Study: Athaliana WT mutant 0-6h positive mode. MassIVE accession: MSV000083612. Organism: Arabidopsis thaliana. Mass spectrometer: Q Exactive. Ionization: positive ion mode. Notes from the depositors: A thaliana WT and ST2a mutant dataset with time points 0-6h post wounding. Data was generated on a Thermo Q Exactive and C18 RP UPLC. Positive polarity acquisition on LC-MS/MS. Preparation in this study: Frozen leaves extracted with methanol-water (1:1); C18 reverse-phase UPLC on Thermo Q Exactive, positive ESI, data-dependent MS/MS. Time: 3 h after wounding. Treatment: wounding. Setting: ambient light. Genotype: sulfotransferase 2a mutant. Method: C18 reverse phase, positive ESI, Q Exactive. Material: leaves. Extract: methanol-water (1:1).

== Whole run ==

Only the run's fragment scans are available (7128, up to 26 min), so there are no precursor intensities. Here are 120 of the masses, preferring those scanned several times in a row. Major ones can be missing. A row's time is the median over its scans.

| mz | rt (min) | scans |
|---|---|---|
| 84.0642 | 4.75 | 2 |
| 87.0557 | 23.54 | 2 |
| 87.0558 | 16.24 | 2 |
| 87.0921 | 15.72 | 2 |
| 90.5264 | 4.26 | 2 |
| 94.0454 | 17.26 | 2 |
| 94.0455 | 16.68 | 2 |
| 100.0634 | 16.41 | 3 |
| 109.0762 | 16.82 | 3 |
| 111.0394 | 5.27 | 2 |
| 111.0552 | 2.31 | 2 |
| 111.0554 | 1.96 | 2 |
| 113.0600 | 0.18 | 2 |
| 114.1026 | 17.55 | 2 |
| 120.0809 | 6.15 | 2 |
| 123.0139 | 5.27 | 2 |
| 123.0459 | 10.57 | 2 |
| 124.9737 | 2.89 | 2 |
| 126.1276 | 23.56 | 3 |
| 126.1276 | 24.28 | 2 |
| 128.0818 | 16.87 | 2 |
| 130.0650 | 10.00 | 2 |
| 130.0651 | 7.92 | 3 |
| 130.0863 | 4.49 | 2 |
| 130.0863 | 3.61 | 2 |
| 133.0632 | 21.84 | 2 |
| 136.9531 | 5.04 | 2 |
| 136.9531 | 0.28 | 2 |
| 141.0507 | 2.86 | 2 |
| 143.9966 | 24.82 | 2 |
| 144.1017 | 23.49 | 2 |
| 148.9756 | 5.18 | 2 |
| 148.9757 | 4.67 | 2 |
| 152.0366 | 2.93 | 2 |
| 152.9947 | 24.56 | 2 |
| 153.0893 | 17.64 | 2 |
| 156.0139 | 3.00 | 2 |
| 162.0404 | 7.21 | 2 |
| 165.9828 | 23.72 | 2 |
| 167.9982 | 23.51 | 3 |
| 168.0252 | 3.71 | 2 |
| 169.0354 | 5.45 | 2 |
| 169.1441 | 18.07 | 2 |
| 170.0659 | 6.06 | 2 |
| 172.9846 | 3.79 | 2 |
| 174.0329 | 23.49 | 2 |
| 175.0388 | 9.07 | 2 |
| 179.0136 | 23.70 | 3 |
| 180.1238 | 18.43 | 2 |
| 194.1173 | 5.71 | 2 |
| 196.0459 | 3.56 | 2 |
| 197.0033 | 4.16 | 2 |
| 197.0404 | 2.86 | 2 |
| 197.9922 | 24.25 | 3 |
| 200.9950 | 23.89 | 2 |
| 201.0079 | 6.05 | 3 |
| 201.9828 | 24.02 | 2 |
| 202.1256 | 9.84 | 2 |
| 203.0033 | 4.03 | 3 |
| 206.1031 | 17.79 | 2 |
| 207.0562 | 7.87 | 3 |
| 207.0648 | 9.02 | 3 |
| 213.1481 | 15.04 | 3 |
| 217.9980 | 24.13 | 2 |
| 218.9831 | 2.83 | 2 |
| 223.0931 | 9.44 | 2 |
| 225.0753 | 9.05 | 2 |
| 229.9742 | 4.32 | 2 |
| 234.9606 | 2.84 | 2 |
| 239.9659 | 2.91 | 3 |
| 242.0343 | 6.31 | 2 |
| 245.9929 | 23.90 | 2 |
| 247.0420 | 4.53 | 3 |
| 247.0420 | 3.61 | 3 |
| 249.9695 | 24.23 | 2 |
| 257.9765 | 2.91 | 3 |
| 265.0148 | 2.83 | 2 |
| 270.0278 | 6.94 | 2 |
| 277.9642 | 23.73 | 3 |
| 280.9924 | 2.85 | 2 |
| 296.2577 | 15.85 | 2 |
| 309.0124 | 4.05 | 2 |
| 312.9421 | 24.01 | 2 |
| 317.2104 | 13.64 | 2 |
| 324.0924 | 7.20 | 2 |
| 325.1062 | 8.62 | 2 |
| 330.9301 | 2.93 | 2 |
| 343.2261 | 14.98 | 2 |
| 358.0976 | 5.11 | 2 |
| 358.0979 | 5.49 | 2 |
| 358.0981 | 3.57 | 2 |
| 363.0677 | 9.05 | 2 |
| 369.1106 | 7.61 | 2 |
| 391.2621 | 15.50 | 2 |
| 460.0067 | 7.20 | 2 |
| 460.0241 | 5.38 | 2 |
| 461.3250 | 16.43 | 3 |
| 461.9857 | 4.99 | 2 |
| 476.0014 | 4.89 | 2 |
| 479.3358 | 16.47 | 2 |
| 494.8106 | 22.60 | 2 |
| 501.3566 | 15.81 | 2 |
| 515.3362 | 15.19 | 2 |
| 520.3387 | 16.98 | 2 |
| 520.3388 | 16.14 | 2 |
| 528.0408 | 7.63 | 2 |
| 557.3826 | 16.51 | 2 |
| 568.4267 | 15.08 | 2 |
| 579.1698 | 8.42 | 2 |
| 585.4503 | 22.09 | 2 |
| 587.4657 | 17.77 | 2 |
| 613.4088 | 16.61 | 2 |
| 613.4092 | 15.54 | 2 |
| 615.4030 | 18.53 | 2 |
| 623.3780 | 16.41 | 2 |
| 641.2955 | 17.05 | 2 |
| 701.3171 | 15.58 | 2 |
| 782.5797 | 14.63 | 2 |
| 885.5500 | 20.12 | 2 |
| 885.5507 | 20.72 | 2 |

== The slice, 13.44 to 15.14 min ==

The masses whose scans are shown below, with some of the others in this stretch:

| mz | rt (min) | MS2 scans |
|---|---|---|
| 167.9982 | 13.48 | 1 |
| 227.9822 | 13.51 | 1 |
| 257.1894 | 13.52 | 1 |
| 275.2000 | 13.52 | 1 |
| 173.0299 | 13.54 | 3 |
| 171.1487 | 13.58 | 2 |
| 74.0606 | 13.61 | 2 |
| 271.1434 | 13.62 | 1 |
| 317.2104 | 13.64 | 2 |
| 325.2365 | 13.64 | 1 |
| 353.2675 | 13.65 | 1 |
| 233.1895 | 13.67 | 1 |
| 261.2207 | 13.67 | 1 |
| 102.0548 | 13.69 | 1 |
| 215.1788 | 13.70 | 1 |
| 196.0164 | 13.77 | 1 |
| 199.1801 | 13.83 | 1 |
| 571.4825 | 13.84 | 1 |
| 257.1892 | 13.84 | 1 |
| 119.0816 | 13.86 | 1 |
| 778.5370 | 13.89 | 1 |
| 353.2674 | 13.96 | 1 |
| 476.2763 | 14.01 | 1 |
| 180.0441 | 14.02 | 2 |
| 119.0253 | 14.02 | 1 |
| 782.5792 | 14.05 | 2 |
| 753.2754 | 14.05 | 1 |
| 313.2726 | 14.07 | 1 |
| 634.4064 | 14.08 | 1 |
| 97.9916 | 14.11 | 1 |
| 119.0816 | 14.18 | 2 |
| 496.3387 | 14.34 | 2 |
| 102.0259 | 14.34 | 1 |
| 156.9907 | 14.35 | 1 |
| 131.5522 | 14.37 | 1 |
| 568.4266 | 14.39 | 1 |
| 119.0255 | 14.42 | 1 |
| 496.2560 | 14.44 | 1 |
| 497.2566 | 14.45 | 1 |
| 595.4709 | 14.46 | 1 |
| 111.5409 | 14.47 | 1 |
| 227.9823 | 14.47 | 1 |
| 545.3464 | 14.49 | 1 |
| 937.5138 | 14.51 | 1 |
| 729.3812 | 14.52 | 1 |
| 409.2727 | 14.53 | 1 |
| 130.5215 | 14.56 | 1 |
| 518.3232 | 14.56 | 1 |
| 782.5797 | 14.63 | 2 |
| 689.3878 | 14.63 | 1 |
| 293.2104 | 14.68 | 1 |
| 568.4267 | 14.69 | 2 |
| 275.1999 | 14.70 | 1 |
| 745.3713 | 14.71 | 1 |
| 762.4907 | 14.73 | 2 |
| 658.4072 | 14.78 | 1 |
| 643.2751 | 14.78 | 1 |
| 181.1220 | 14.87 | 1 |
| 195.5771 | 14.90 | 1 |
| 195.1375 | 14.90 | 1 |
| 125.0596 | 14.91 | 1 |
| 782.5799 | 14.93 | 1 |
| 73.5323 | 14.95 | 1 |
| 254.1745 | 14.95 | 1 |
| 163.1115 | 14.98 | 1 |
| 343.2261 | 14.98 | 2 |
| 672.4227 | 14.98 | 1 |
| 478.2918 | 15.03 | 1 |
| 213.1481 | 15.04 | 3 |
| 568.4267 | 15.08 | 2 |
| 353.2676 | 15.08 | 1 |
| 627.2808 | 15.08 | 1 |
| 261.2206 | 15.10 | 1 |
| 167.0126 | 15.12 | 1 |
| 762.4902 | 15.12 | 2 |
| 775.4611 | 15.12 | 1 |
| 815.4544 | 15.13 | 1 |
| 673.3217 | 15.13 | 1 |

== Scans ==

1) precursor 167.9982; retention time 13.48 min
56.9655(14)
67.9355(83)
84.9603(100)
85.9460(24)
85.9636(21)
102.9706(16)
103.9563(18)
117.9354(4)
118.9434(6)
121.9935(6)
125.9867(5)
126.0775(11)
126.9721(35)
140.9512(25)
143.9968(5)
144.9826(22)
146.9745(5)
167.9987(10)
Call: Reads as inorganic or metal-containing ion.

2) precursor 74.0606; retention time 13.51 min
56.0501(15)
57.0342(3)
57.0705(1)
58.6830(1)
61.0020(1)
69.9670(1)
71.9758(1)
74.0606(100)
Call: Best ion formula, uncertain: C3H8NO+.
Annotated peaks:
  56.0501: C3H6N+ (H2O lost)
  57.0342: C3H5O+ (NH3 lost)
  74.0606: C3H8NO+ (precursor)
Structure candidates for C3H7NO [M+H]+, most likely first:
  0.15 2-aminoprop-2-en-1-ol, C=C(N)CO
  0.11 N-Methylacetamide, CNC(C)=O
  0.09 Propanamide, CCC(N)=O
  0.08 3-aminoprop-2-en-1-ol, NC=CCO
  0.07 Aminoacetone, CC(=O)CN
  0.50 something else

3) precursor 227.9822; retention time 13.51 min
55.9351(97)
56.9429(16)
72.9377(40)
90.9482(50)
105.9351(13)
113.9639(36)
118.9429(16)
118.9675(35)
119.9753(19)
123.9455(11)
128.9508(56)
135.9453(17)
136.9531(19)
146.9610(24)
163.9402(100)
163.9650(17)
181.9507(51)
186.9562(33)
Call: Reads as inorganic or metal-containing ion.

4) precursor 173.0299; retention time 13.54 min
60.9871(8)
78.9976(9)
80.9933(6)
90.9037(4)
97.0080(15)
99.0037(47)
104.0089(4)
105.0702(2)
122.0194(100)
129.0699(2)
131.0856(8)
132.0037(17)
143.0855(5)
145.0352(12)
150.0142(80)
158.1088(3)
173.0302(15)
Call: Losses from the precursor: CO to 145.0352.

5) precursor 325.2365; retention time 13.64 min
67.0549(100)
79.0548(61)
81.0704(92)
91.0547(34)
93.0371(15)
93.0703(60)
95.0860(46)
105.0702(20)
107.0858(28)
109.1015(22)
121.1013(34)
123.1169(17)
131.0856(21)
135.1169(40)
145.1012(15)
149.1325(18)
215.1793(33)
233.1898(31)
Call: Likely the lipid MG 16:3 (C19H32O4, [M+H]+).
Annotated peaks:
  67.0549: C5H7+
  79.0548: C6H7+
  81.0704: C6H9+
  91.0547: C7H7+
  93.0703: C7H9+
  95.0860: C7H11+
  105.0702: C8H9+
  107.0858: C8H11+
  109.1015: C8H13+
  121.1013: C9H13+
  123.1169: C9H15+
  131.0856: C10H11+
  135.1169: C10H15+
  145.1012: C11H13+
  149.1325: C11H17+
  215.1793: C16H23+
  233.1898: C16H25O+ (C3H8O3 lost)

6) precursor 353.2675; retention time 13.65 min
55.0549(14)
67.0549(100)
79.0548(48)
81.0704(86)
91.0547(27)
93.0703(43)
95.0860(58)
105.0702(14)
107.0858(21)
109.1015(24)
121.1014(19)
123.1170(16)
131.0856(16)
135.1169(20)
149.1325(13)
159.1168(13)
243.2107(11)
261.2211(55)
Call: A weak lead: MG 18:3, C21H36O4, [M+H]+.
Annotated peaks:
  55.0549: C4H7+
  67.0549: C5H7+
  79.0548: C6H7+
  81.0704: C6H9+
  91.0547: C7H7+
  93.0703: C7H9+
  95.0860: C7H11+
  105.0702: C8H9+
  107.0858: C8H11+
  109.1015: C8H13+
  121.1014: C9H13+
  123.1170: C9H15+
  131.0856: C10H11+
  135.1169: C10H15+
  149.1325: C11H17+
  159.1168: C12H15+
  243.2107: C18H27+

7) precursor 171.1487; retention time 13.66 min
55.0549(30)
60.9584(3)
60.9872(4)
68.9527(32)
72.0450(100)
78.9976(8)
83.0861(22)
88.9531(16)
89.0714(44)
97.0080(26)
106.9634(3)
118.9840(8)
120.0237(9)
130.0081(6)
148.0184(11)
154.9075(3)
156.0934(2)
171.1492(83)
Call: [M+H]+ of C9H18N2O; best candidate, uncertain: 3-Cyclohexyl-1,1-dimethylurea, CN(C)C(=O)NC1CCCCC1.
Annotated peaks:
  55.0549: C4H7+
  72.0450: C3H6NO+ (C6H13N lost)
  83.0861: C6H11+ (C3H8N2O lost)
  89.0714: C3H9N2O+ (C6H10 lost)
  171.1492: C9H19N2O+ (precursor)
Structure candidates for C9H18N2O [M+H]+, most likely first:
  0.51 3-Cyclohexyl-1,1-dimethylurea, CN(C)C(=O)NC1CCCCC1
  0.49 something else

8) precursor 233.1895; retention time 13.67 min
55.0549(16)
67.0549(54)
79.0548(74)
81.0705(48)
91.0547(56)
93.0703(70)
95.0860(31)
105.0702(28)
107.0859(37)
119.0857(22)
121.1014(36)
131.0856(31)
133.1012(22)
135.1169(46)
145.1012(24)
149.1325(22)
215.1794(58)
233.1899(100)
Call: Composition C16H25O+; not identified further.
Annotated peaks:
  55.0549: C4H7+
  67.0549: C5H7+
  79.0548: C6H7+
  81.0705: C6H9+
  91.0547: C7H7+
  93.0703: C7H9+
  95.0860: C7H11+
  105.0702: C8H9+
  107.0859: C8H11+
  119.0857: C9H11+
  121.1014: C9H13+
  131.0856: C10H11+
  133.1012: C10H13+
  135.1169: C10H15+ (C6H10O lost)
  145.1012: C11H13+ (C5H12O lost)
  149.1325: C11H17+ (C5H8O lost)
  215.1794: C16H23+ (H2O lost)
  233.1899: C16H25O+ (precursor)

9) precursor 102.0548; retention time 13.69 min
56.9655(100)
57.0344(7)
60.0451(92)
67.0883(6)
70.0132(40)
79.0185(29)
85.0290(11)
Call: Composition C4H8NO2+; not identified further. Some main peaks are unassigned, so the spectrum may be mixed.

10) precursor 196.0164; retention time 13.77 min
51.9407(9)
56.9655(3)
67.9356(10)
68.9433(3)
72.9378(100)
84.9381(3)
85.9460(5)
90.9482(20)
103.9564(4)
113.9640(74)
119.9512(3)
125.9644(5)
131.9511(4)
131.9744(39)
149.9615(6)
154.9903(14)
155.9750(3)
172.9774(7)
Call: Reads as inorganic or metal-containing ion.

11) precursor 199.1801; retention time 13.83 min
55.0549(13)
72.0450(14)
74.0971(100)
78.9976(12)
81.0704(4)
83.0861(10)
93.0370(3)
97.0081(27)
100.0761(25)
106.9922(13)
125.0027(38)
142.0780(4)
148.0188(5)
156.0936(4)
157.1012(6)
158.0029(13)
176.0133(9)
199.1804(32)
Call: Ion C11H23N2O+, likely [M+H]+ of C11H22N2O; structure open.
Annotated peaks:
  55.0549: C4H7+
  72.0450: C3H6NO+
  74.0971: C4H12N+
  83.0861: C6H11+
  100.0761: C5H10NO+ (C6H13N lost)
  199.1804: C11H23N2O+ (precursor)
Structure candidates for C11H22N2O [M+H]+, most likely first:
  0.51 3-cyclohexyl-1,1-diethylurea, CCN(CC)C(=O)NC1CCCCC1
  0.49 something else

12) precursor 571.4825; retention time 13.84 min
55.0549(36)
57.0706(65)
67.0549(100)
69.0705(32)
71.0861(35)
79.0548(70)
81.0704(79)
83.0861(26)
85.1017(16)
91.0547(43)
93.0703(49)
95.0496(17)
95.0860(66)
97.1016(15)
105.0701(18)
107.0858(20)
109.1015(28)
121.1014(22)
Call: Fragments with one fitting formula: 121.1014 C9H13+, 109.1015 C8H13+, 107.0858 C8H11+, 105.0701 C8H9+, 97.1016 C7H13+, 95.0860 C7H11+, 95.0496 C6H7O+, 93.0703 C7H9+, 91.0547 C7H7+, 85.1017 C6H13+, 83.0861 C6H11+, 81.0704 C6H9+, 79.0548 C6H7+, 71.0861 C5H11+, 69.0705 C5H9+, 67.0549 C5H7+, 57.0706 C4H9+, 55.0549 C4H7+.

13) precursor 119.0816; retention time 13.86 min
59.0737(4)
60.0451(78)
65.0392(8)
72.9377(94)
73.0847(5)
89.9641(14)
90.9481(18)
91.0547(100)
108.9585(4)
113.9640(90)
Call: Best ion formula, uncertain: C4H11N2O2+. Some main peaks are unassigned, so the spectrum may be mixed.

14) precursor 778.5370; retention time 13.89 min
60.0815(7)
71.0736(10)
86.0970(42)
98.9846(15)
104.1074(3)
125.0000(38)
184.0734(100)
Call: Best ion formula, uncertain: C42H78NNaO8P+. Another ion of the same compound would help confirm this.
Annotated peaks:
  60.0815: C3H10N+
  86.0970: C5H12N+

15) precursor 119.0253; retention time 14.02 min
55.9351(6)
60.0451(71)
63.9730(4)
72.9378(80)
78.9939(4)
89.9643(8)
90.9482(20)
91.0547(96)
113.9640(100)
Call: Unknown.

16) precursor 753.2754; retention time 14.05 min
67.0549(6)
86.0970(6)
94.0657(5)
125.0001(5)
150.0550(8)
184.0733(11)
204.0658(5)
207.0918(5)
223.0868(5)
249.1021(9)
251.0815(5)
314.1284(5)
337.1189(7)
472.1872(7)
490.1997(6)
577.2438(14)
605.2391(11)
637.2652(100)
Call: Fragments with one fitting formula: 86.0970 C5H12N+, 67.0549 C5H7+.

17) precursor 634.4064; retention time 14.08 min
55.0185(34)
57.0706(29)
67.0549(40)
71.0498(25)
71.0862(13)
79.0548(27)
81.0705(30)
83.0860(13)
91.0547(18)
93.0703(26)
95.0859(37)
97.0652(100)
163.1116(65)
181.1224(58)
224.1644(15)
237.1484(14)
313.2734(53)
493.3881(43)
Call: Best ion formula, uncertain: C32H61NO9P+.
Annotated peaks:
  55.0185: C3H3O+
  57.0706: C4H9+
  67.0549: C5H7+
  71.0498: C4H7O+
  71.0862: C5H11+
  79.0548: C6H7+
  81.0705: C6H9+
  83.0860: C6H11+
  91.0547: C7H7+
  93.0703: C7H9+
  95.0859: C7H11+
  97.0652: C6H9O+
  163.1116: C11H15O+
  181.1224: C11H17O2+
  224.1644: C13H22NO2+
  237.1484: C14H21O3+

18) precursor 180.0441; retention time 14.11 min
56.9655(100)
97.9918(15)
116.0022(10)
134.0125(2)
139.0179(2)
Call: Likely calcium adduct ion: CaC6H10N3O+.

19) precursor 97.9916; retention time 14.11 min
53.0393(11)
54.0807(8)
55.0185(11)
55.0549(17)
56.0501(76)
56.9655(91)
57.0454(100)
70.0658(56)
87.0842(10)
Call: Unassigned.

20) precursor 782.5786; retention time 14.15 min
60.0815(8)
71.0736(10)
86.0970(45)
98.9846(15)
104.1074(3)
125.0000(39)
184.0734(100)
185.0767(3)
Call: Fragments with one fitting formula: 86.0970 C5H12N+, 60.0815 C3H10N+.

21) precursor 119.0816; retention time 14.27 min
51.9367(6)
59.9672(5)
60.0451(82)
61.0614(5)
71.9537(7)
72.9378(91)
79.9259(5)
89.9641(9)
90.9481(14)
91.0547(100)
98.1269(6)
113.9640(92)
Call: Best ion formula, uncertain: C4H11N2O2+. Some main peaks are unassigned, so the spectrum may be mixed.

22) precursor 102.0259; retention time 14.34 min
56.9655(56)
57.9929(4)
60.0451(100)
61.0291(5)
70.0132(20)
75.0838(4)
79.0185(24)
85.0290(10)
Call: Unassigned.

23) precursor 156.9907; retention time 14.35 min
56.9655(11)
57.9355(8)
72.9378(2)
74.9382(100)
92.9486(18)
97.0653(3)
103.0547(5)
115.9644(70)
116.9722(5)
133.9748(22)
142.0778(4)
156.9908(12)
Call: Reads as inorganic or metal-containing ion.

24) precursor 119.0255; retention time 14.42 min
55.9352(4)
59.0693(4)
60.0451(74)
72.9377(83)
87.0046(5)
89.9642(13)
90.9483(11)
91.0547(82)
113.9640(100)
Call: Not annotated.

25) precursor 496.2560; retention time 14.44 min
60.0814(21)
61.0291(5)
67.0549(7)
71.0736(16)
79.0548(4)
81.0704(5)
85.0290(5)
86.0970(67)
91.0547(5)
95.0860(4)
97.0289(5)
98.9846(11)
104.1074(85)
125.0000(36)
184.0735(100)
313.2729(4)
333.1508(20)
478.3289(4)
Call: Fragments with one fitting formula: 104.1074 C5H14NO+, 97.0289 C5H5O2+, 86.0970 C5H12N+, 85.0290 C4H5O2+, 67.0549 C5H7+, 60.0814 C3H10N+.

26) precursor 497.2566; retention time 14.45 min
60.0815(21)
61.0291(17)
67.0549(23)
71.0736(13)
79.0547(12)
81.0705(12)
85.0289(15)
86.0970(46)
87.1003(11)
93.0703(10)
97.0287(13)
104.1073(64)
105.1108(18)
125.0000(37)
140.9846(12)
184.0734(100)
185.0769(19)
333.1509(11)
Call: Fragments with one fitting formula: 104.1073 C5H14NO+, 97.0287 C5H5O2+, 93.0703 C7H9+, 86.0970 C5H12N+, 85.0289 C4H5O2+, 81.0705 C6H9+, 79.0547 C6H7+, 67.0549 C5H7+, 61.0291 C2H5O2+, 60.0815 C3H10N+.

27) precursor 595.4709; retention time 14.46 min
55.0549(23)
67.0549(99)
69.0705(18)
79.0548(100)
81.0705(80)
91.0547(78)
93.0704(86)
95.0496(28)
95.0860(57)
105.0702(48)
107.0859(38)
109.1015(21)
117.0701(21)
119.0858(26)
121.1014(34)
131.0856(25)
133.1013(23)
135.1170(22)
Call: Composition C39H63O4+; not identified further. Class: Glycerolipids.
Annotated peaks:
  55.0549: C4H7+
  67.0549: C5H7+
  69.0705: C5H9+
  79.0548: C6H7+
  81.0705: C6H9+
  91.0547: C7H7+
  93.0704: C7H9+
  95.0496: C6H7O+
  95.0860: C7H11+
  105.0702: C8H9+
  107.0859: C8H11+
  109.1015: C8H13+
  117.0701: C9H9+
  119.0858: C9H11+
  121.1014: C9H13+
  131.0856: C10H11+
  133.1013: C10H13+
  135.1170: C10H15+

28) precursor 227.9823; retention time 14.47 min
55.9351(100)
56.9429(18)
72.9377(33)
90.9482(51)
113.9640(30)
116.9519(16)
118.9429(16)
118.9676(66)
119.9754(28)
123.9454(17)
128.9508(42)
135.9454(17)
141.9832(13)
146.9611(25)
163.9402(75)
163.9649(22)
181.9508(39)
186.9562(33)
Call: Reads as inorganic or metal-containing ion.

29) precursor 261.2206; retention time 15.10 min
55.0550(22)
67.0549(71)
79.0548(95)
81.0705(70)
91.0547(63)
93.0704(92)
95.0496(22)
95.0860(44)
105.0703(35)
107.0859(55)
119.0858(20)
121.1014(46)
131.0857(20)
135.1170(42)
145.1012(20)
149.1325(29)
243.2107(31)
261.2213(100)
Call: Composition C18H29O+; not identified further.
Annotated peaks:
  55.0550: C4H7+
  67.0549: C5H7+
  79.0548: C6H7+
  81.0705: C6H9+
  91.0547: C7H7+
  93.0704: C7H9+
  95.0496: C6H7O+
  95.0860: C7H11+
  105.0703: C8H9+
  107.0859: C8H11+
  119.0858: C9H11+
  121.1014: C9H13+
  131.0857: C10H11+
  135.1170: C10H15+
  145.1012: C11H13+
  149.1325: C11H17+
  243.2107: C18H27+ (H2O lost)
  261.2213: C18H29O+ (precursor)

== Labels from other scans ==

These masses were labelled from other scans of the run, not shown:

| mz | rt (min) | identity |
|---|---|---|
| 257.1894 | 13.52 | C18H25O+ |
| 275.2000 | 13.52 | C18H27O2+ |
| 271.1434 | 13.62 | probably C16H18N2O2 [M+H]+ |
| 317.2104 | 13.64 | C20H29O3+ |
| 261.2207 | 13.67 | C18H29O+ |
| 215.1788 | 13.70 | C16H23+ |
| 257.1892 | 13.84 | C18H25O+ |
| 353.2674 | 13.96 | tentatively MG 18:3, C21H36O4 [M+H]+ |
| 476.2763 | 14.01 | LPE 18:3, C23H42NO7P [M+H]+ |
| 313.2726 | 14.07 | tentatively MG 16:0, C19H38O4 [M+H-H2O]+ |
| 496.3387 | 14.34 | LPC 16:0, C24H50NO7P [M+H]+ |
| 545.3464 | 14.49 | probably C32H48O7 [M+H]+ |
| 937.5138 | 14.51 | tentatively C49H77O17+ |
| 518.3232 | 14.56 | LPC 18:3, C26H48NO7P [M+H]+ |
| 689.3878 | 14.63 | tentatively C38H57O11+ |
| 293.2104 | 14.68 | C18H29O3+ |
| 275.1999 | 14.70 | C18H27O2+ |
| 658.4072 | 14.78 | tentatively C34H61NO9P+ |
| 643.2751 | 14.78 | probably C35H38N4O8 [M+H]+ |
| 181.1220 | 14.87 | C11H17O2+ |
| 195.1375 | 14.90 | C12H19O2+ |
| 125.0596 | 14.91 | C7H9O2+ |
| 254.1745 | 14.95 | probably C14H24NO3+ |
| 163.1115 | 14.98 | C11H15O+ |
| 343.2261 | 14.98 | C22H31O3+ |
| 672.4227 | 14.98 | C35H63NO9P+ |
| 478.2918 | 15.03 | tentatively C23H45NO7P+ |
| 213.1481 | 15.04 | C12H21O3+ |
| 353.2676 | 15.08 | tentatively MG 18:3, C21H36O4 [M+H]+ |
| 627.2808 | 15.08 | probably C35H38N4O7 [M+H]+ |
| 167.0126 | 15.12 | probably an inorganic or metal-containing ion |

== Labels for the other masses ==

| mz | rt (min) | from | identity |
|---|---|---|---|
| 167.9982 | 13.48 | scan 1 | probably an inorganic or metal-containing ion |
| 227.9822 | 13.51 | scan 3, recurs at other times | probably an inorganic or metal-containing ion (perhaps background, or a peak's tail) |
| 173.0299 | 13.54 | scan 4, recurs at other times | no label (perhaps background, or a peak's tail) |
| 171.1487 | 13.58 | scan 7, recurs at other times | tentatively 3-Cyclohexyl-1,1-dimethylurea, C9H18N2O [M+H]+ (perhaps background, or a peak's tail) |
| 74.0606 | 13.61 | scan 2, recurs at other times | tentatively C3H8NO+ (perhaps background, or a peak's tail) |
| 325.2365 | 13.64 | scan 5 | likely MG 16:3, C19H32O4 [M+H]+ |
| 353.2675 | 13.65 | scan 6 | tentatively MG 18:3, C21H36O4 [M+H]+ |
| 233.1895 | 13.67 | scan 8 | C16H25O+ |
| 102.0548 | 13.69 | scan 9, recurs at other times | probably C4H8NO2+ (the spectrum may be mixed) (perhaps background, or a peak's tail) |
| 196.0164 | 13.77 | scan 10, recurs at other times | probably an inorganic or metal-containing ion (perhaps background, or a peak's tail) |
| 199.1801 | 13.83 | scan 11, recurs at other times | probably C11H22N2O [M+H]+ (perhaps background, or a peak's tail) |
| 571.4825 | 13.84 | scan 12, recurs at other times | no label (perhaps background, or a peak's tail) |
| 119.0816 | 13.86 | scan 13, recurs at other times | tentatively C4H11N2O2+ (the spectrum may be mixed) (perhaps background, or a peak's tail) |
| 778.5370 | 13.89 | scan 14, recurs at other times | tentatively C42H78NNaO8P+ (perhaps background, or a peak's tail) |
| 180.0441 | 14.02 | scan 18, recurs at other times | probably a calcium adduct ion (perhaps background, or a peak's tail) |
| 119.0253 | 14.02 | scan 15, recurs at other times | no label (perhaps background, or a peak's tail) |
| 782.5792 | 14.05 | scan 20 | no label |
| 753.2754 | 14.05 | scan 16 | no label |
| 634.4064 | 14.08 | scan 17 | tentatively C32H61NO9P+ |
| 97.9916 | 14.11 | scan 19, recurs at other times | no label (perhaps background, or a peak's tail) |
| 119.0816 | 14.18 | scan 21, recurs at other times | tentatively C4H11N2O2+ (the spectrum may be mixed) (perhaps background, or a peak's tail) |
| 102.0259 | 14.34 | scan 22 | no label |
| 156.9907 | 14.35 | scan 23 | probably an inorganic or metal-containing ion |
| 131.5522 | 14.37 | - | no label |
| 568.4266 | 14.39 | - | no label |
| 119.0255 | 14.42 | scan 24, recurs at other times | no label (perhaps background, or a peak's tail) |
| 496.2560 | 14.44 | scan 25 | no label |
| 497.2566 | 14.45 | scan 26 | no label |
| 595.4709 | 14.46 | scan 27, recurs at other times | C39H63O4+ (perhaps background, or a peak's tail) |
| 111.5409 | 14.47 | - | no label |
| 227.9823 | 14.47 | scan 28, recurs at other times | probably an inorganic or metal-containing ion (perhaps background, or a peak's tail) |
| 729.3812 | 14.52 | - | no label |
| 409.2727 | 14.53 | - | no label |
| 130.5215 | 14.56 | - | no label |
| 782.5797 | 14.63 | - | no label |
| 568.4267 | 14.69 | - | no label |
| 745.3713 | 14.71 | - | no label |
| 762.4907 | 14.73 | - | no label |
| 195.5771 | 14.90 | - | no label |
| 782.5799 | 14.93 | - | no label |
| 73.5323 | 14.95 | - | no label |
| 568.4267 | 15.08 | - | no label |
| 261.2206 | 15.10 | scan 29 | C18H29O+ |
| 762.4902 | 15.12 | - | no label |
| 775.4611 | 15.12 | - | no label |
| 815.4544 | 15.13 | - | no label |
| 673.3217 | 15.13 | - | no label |